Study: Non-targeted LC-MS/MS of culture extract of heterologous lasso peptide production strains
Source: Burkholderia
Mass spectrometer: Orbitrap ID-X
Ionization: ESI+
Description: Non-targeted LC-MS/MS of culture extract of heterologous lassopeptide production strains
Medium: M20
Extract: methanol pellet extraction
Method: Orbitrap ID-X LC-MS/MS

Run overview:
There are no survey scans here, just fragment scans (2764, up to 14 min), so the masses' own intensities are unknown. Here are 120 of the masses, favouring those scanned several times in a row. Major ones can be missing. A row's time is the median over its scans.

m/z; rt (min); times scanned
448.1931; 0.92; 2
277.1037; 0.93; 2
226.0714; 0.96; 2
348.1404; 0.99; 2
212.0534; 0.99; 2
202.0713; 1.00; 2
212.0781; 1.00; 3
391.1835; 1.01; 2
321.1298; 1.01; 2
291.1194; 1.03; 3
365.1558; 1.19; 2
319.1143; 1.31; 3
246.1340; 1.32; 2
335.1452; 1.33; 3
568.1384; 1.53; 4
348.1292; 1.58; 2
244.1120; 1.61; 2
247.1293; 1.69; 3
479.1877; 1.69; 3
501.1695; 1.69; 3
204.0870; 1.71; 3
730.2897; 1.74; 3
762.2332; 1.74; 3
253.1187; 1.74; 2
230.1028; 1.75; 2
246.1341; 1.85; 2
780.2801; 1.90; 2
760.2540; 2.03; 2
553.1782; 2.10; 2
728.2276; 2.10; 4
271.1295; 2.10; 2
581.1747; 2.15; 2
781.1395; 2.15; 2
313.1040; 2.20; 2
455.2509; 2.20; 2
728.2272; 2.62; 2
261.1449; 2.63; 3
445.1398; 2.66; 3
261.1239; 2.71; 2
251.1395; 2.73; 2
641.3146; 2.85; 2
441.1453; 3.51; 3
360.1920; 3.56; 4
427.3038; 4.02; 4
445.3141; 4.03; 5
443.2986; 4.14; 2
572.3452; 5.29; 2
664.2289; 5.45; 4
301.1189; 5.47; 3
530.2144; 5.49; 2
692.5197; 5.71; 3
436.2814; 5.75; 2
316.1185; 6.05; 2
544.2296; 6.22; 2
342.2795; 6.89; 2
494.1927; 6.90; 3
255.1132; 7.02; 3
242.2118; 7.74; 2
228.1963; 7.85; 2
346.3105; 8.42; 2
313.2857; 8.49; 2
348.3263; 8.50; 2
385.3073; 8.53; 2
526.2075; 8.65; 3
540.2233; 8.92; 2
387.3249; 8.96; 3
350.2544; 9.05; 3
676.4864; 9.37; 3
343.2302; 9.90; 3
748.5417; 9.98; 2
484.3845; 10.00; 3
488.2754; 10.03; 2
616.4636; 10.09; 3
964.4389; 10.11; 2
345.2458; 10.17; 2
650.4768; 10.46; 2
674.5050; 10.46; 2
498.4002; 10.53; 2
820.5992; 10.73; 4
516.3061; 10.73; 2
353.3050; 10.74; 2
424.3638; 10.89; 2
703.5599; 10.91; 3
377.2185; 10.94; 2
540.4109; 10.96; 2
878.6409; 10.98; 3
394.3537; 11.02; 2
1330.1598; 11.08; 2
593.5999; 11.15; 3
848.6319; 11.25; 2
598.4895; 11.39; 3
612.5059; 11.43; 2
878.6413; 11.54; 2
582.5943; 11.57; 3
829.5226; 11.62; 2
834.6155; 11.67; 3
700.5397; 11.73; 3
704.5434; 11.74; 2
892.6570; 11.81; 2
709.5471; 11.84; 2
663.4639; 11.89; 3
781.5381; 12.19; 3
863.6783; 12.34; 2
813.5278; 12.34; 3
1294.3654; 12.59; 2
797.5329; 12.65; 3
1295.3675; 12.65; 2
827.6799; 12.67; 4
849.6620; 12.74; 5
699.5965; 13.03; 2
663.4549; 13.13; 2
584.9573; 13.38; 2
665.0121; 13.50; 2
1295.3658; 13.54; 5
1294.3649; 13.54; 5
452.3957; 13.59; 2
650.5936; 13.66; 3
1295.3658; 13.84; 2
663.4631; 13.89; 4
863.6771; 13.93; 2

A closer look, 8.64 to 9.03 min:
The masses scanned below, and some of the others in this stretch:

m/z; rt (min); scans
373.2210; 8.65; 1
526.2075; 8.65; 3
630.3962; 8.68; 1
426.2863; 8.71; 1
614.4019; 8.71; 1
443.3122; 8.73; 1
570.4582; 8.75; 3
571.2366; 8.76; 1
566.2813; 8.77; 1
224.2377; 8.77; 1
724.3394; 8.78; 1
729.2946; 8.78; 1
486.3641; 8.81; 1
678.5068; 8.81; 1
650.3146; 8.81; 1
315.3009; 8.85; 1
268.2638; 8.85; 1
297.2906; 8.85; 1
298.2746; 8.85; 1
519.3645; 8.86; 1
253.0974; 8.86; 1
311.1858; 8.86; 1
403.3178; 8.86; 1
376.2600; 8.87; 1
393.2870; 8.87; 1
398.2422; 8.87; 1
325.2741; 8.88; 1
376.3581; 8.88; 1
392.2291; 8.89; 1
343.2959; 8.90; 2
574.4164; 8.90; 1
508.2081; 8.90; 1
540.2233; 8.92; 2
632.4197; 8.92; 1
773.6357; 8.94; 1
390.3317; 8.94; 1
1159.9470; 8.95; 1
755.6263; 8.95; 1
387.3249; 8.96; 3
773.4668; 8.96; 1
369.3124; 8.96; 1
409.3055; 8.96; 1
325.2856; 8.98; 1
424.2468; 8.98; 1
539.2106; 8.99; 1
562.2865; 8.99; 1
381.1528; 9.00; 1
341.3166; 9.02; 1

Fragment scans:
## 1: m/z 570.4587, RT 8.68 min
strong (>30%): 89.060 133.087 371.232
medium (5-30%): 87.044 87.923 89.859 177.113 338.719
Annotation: Ion formula probably C29H64NO9+. This spectrum alone may not be enough to confirm it.
Peaks:
- 87.044 C4H7O2+
- 89.060 C4H9O2+
- 133.087 C6H13O3+
- 177.113 C8H17O4+

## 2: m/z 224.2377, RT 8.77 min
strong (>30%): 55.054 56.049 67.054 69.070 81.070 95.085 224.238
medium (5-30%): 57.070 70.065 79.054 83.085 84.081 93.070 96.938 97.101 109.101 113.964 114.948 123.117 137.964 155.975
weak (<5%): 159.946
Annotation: C15H30N+; most likely C15H29N as [M+H]+. No structure assigned.
Peaks:
- 55.054 C4H7+
- 56.049 C3H6N+
- 57.070 C4H9+
- 67.054 C5H7+
- 69.070 C5H9+
- 70.065 C4H8N+
- 79.054 C6H7+
- 81.070 C6H9+
- 83.085 C6H11+
- 84.081 C5H10N+
- 93.070 C7H9+
- 95.085 C7H11+
- 97.101 C7H13+
- 109.101 C8H13+
- 123.117 C9H15+
- 224.238 C15H30N+ precursor

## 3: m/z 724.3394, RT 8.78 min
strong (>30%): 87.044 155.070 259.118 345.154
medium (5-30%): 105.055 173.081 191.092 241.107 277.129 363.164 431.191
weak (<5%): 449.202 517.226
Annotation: C32H54NO17+; most likely C32H50O17 as [M+NH4]+. No structure assigned. Class: Carboxylic acids and derivatives.
Possible structures for C32H50O17 [M+NH4]+ (probability):
- CC(O)CC(=O)OC(C)CC(=O)OC(C)CC(=O)OC(C)CC(=O)OC(C)CC(=O)OC(C)CC(=O)OC(C)CC(=O)OC(C)CC(=O)O (in silico) (0.24)
- not listed (0.76)
Peaks:
- 87.044 C4H7O2+
- 105.055 C4H9O3+
- 155.070 C8H11O3+
- 173.081 C8H13O4+
- 191.092 C8H15O5+
- 241.107 C12H17O5+
- 259.118 C12H19O6+
- 277.129 C12H21O7+
- 345.154 C16H25O8+
- 363.164 C16H27O9+
- 431.191 C20H31O10+
- 449.202 C20H33O11+
- 517.226 C24H37O12+

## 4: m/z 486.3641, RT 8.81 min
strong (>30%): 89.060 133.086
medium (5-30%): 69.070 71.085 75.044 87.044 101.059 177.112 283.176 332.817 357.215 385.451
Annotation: C23H52NO9+; most likely C23H48O9 as [M+NH4]+. No structure assigned.
Possible structures for C23H48O9 [M+NH4]+ (probability):
- CCCCC(CC)COCC(O)COCCOCCOCCOCCOCCOCCO (in silico) (0.16)
- CCCCCCCCOCC(O)COCCOCCOCCOCCOCCOCCO (in silico) (0.04)
- not listed (0.80)
Peaks:
- 69.070 C5H9+
- 71.085 C5H11+
- 75.044 C3H7O2+
- 87.044 C4H7O2+
- 89.060 C4H9O2+
- 101.059 C5H9O2+
- 133.086 C6H13O3+
- 177.112 C8H17O4+
- 283.176 C12H27O7+

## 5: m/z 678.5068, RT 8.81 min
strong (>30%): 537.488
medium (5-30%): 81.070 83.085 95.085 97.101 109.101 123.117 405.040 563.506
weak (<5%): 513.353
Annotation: Fragments are those of a phosphatidylethanolamine. Mass fits PE 31:0, C36H72NO8P, as [M+H]+.
Peaks:
- 81.070 C6H9+
- 83.085 C6H11+
- 95.085 C7H11+
- 97.101 C7H13+
- 109.101 C8H13+
- 123.117 C9H15+
- 513.353 C25H54O8P+
- 537.488 C34H65O4+

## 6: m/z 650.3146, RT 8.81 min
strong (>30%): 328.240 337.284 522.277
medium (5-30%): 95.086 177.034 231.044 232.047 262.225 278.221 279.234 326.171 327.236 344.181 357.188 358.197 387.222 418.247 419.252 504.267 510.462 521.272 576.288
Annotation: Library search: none. No confident formula. Small ions: 95.086 C7H11+.

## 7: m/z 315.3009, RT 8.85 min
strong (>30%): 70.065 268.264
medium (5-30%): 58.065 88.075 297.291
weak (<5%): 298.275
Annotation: C18H39N2O2+; most likely C18H38N2O2 as [M+H]+. No structure assigned.
Peaks:
- 58.065 C3H8N+
- 70.065 C4H8N+
- 88.075 C4H10NO+
- 268.264 C17H34NO+ loss of CH5NO
- 297.291 C18H37N2O+ loss of H2O

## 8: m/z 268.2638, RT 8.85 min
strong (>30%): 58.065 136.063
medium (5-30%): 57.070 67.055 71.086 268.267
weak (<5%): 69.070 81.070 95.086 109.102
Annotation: The ion is C17H34NO+.
Peaks:
- 57.070 C4H9+
- 58.065 C3H8N+
- 67.055 C5H7+
- 71.086 C5H11+
- 81.070 C6H9+
- 95.086 C7H11+

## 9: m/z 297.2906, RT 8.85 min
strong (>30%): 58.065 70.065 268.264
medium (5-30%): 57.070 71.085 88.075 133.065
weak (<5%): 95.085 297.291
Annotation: Elutes with scan 7, and together they fit one molecule, C18H38N2O2, as [M+H]+ there and [M+H-H2O]+ here. So this ion is probably C18H37N2O+.
Peaks:
- 57.070 C4H9+
- 58.065 C3H8N+
- 70.065 C4H8N+
- 71.085 C5H11+
- 88.075 C4H10NO+
- 95.085 C7H11+
- 268.264 C17H34NO+ loss of CH3N
- 297.291 C18H37N2O+ precursor

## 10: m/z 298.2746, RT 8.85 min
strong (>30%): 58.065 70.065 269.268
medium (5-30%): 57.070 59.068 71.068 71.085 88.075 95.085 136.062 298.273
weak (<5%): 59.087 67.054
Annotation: Comes out with scan 7, and the two masses fit one molecule, C18H38N2O2, as [M+H]+ there and [M+H-NH3]+ here. The ion is then C18H36NO2+.
Peaks:
- 57.070 C4H9+
- 58.065 C3H8N+
- 67.054 C5H7+
- 70.065 C4H8N+
- 71.085 C5H11+
- 88.075 C4H10NO+
- 95.085 C7H11+
- 298.273 C18H36NO2+ precursor

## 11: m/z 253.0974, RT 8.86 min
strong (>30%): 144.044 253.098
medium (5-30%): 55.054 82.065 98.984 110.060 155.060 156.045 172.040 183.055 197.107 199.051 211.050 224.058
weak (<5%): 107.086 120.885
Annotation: C15H13N2O2+; most likely C15H12N2O2 as [M+H]+. No structure assigned.
Peaks:
- 55.054 C4H7+
- 82.065 C5H8N+
- 110.060 C6H8NO+
- 144.044 C9H6NO+
- 155.060 C10H7N2+ loss of C5H6O2
- 156.045 C10H6NO+ loss of C5H7NO
- 172.040 C10H6NO2+ loss of C5H7N
- 183.055 C11H7N2O+ loss of C4H6O
- 197.107 C13H13N2+ loss of C2O2
- 199.051 C11H7N2O2+ loss of C4H6
- 211.050 C12H7N2O2+ loss of C3H6
- 224.058 C13H8N2O2+•
- 253.098 C15H13N2O2+ precursor

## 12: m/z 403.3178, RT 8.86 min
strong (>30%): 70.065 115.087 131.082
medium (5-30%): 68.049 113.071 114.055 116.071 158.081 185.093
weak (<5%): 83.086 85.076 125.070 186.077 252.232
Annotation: C21H43N2O5+; most likely C21H42N2O5 as [M+H]+. No structure assigned.
Possible structures for C21H42N2O5 [M+H]+ (probability):
- CCCCCCCCCCCCCC(O)C(O)C(=O)NC(CCCN)C(=O)O (in silico) (0.13)
- NCCCC(NC(=O)CC(O)CCCCCCCCCCCCCO)C(=O)O (in silico) (0.07)
- not listed (0.80)
Peaks:
- 68.049 C4H6N+
- 70.065 C4H8N+
- 83.086 C6H11+
- 85.076 C4H9N2+
- 113.071 C5H9N2O+
- 114.055 C5H8NO2+
- 115.087 C5H11N2O+
- 116.071 C5H10NO2+
- 131.082 C5H11N2O2+
- 158.081 C7H12NO3+
- 185.093 C8H13N2O3+

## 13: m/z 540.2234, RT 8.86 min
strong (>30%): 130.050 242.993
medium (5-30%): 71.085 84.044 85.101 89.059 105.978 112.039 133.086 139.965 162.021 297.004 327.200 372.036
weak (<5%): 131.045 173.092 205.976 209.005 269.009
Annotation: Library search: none. No confident formula. Small ions: 130.050 C5H8NO3+, 112.039 C5H6NO2+, 89.059 C4H9O2+, 85.101 C6H13+, 84.044 C4H6NO+, 71.085 C5H11+.

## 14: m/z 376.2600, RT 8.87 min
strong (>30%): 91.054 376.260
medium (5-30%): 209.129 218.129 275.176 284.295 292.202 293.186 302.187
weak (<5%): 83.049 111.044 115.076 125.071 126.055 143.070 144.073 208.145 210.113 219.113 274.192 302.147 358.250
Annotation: The ion is C21H34N3O3+.
Peaks:
- 91.054 C7H7+
- 111.044 C6H7O2+
- 125.071 C6H9N2O+
- 126.055 C6H8NO2+
- 208.145 C11H18N3O+
- 209.129 C11H17N2O2+
- 210.113 C11H16NO3+
- 218.129 C12H16N3O+
- 219.113 C12H15N2O2+
- 275.176 C16H23N2O2+
- 292.202 C16H26N3O2+ loss of C5H8O
- 293.186 C16H25N2O3+ loss of C5H9N
- 302.187 C17H24N3O2+ loss of C4H10O
- 358.250 C21H32N3O2+ loss of H2O
- 376.260 C21H34N3O3+ precursor

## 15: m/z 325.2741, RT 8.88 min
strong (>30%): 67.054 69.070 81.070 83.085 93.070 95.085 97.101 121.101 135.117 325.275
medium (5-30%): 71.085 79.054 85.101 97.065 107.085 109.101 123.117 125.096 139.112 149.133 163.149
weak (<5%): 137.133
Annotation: The ion is C20H37O3+.
Peaks:
- 67.054 C5H7+
- 69.070 C5H9+
- 71.085 C5H11+
- 79.054 C6H7+
- 81.070 C6H9+
- 83.085 C6H11+
- 85.101 C6H13+
- 93.070 C7H9+
- 95.085 C7H11+
- 97.065 C6H9O+
- 97.101 C7H13+
- 107.085 C8H11+
- 109.101 C8H13+
- 121.101 C9H13+
- 123.117 C9H15+
- 125.096 C8H13O+
- 135.117 C10H15+
- 137.133 C10H17+
- 139.112 C9H15O+
- 149.133 C11H17+
- 325.275 C20H37O3+ precursor

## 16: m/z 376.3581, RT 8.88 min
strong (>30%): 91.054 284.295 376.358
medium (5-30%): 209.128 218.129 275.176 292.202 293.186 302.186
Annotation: The ion is C25H46NO+.
Possible structures for C25H46NO [M]+ (probability):
- benzyl-(2-hydroxyhexadecyl)-dimethylazanium, CCCCCCCCCCCCCCC(O)C[N+](C)(C)Cc1ccccc1 (0.12)
- C[N+](C)(CCCCCCCCCCCCCCCCO)Cc1ccccc1 (in silico) (0.09)
- not listed (0.79)
Peaks:
- 91.054 C7H7+
- 284.295 C18H38NO+ loss of C7H8
- 376.358 C25H46NO+ precursor

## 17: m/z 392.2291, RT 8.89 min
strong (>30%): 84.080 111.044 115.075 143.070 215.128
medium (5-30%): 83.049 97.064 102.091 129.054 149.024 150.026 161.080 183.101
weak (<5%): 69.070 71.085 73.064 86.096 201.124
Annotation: The ion is C18H34NO8+.
Peaks:
- 83.049 C5H7O+
- 97.064 C6H9O+
- 111.044 C6H7O2+
- 115.075 C6H11O2+
- 129.054 C6H9O3+
- 143.070 C7H11O3+
- 149.024 C8H5O3+
- 161.080 C7H13O4+
- 183.101 C10H15O3+
- 215.128 C11H19O4+

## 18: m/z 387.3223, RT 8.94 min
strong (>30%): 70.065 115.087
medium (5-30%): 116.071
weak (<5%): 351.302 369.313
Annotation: C21H42N2O4, [M+H]+: 3-hydroxyhexadecanoyl ornithine or an isomer (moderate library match). C(CCCCCCCCCC)CCC(O)CC(=O)NC(CCCN)C(=O)O Chain isomers are possible.
Peaks:
- 70.065 C4H8N+
- 115.087 C5H11N2O+
- 116.071 C5H10NO2+
- 351.302 C21H39N2O2+ loss of 2 H2O

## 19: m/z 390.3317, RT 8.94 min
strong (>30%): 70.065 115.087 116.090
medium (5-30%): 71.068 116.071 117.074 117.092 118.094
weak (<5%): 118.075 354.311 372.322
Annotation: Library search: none. No confident formula. Small ions: 116.071 C5H10NO2+, 115.087 C5H11N2O+, 70.065 C4H8N+.

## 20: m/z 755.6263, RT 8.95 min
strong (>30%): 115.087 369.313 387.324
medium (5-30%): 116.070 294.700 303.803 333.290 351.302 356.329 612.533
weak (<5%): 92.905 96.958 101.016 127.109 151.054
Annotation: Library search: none. No confident formula. Small ions: 116.070 C5H10NO2+, 115.087 C5H11N2O+.

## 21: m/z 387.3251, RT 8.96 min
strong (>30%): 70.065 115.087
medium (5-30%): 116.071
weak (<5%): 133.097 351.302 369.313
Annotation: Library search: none. No confident formula. Small ions: 116.071 C5H10NO2+, 115.087 C5H11N2O+, 70.065 C4H8N+.

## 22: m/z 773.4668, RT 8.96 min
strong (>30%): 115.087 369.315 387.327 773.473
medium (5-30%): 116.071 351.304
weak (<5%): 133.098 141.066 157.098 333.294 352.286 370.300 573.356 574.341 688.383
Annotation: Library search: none. No confident formula. Small ions: 116.071 C5H10NO2+, 115.087 C5H11N2O+.

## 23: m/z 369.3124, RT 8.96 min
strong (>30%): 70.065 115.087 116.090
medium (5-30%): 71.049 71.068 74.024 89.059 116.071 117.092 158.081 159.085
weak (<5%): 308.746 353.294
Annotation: The ion is C21H41N2O3+.
Peaks:
- 70.065 C4H8N+
- 71.049 C4H7O+
- 74.024 C2H4NO2+
- 115.087 C5H11N2O+
- 116.071 C5H10NO2+
- 158.081 C7H12NO3+

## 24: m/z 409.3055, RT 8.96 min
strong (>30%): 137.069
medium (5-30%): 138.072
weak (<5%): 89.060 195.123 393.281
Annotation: Appears at about the same time as scan 18, and together they fit one molecule, C21H42N2O4, as [M+H]+ there and [M+Na]+ here. Tentatively 3-hydroxyhexadecanoyl ornithine, CCCCCCCCCCCCCC(O)CC(=O)NC(CCCN)C(=O)O or a related isomer (C21H42N2O4, [M+Na]+).
Possible structures for C21H42N2O4 [M+Na]+ (probability):
- 3-hydroxyhexadecanoyl ornithine, CCCCCCCCCCCCCC(O)CC(=O)NC(CCCN)C(=O)O (0.08)
- not listed (0.92)
Peaks:
- 137.069 C5H10N2NaO+

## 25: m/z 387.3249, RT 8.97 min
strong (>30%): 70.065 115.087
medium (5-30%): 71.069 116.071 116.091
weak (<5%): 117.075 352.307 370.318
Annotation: Tentatively 3-hydroxyhexadecanoyl ornithine, CCCCCCCCCCCCCC(O)CC(=O)NC(CCCN)C(=O)O or a related isomer (C21H42N2O4, [M+H]+). Class: Carboxylic acids and derivatives.
Peaks:
- 70.065 C4H8N+
- 115.087 C5H11N2O+
- 116.071 C5H10NO2+

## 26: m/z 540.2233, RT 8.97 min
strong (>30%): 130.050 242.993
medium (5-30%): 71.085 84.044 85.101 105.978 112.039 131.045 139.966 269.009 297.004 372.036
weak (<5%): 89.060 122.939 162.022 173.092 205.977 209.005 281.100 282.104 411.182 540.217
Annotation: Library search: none. No confident formula. Small ions: 130.050 C5H8NO3+, 112.039 C5H6NO2+, 85.101 C6H13+, 84.044 C4H6NO+, 71.085 C5H11+.

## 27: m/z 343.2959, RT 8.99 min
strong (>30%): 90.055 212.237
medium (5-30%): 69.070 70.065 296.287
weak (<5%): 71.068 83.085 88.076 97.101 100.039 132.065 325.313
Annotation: Ion formula probably C19H39N2O3+.
Peaks:
- 69.070 C5H9+
- 70.065 C4H8N+
- 83.085 C6H11+
- 90.055 C3H8NO2+
- 100.039 C4H6NO2+
- 212.237 C14H30N+

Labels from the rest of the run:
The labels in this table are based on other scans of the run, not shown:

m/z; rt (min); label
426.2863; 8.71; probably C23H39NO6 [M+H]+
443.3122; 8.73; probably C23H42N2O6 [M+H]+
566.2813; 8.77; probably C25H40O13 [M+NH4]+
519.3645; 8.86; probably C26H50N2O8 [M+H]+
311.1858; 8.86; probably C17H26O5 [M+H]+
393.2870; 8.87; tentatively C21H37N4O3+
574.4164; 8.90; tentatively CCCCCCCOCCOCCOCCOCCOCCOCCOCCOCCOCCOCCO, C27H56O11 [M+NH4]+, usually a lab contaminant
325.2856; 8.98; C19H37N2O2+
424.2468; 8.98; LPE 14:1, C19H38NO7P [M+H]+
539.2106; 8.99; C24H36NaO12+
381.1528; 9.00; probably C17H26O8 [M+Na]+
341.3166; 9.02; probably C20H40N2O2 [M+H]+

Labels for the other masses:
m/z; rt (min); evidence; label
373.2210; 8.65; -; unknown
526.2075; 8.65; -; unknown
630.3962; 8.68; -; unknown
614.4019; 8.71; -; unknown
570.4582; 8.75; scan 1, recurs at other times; tentatively C29H64NO9+ (perhaps background, or a peak's tail)
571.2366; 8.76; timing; probably [M+Na]+ of the molecule that gives 566.2813 (C25H40O13)
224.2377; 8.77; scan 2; probably C15H29N [M+H]+
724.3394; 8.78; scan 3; probably C32H50O17 [M+NH4]+
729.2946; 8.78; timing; probably [M+Na]+ of the molecule that gives 724.3394 (C32H50O17)
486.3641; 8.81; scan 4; probably C23H48O9 [M+NH4]+
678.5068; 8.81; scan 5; PE 31:0, C36H72NO8P [M+H]+
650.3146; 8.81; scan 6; unknown
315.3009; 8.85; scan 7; probably C18H38N2O2 [M+H]+
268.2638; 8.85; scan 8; C17H34NO+
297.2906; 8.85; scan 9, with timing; probably [M+H-H2O]+ of the molecule that gives 315.3009 (C18H38N2O2)
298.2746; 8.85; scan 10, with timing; probably [M+H-NH3]+ of the molecule that gives 315.3009 (C18H38N2O2)
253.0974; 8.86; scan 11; probably C15H12N2O2 [M+H]+
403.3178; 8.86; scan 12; probably C21H42N2O5 [M+H]+
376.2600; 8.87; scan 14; C21H34N3O3+
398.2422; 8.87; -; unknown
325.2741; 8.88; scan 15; C20H37O3+
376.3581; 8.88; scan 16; C25H46NO+
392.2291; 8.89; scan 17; C18H34NO8+
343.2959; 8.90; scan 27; tentatively C19H39N2O3+
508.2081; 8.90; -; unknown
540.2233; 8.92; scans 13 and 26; unknown
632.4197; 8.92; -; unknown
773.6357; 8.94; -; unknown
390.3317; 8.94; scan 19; unknown
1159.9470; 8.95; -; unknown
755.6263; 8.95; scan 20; unknown
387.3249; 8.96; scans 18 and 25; tentatively 3-hydroxyhexadecanoyl ornithine or an isomer, C21H42N2O4 [M+H]+
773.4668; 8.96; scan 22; unknown
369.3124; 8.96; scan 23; C21H41N2O3+
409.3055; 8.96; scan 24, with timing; probably [M+Na]+ of the molecule that gives 387.3249 (tentatively 3-hydroxyhexadecanoyl ornithine or an isomer)
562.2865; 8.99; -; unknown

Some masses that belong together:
- At 8.77 min, 2 masses probably come from one molecule, C25H40O13: 566.2813 [M+NH4]+ and 571.2366 [M+Na]+.
- At 8.78 min, 2 masses probably come from one molecule, C32H50O17: 724.3394 [M+NH4]+ and 729.2946 [M+Na]+.
- At 8.85 min, 3 masses probably come from one molecule, C18H38N2O2: 315.3009 [M+H]+, 297.2906 [M+H-H2O]+ and 298.2746 [M+H-NH3]+.
- At 8.96 min, 2 masses probably come from one molecule, tentatively 3-hydroxyhexadecanoyl ornithine or an isomer (C21H42N2O4): 387.3249 [M+H]+ and 409.3055 [M+Na]+.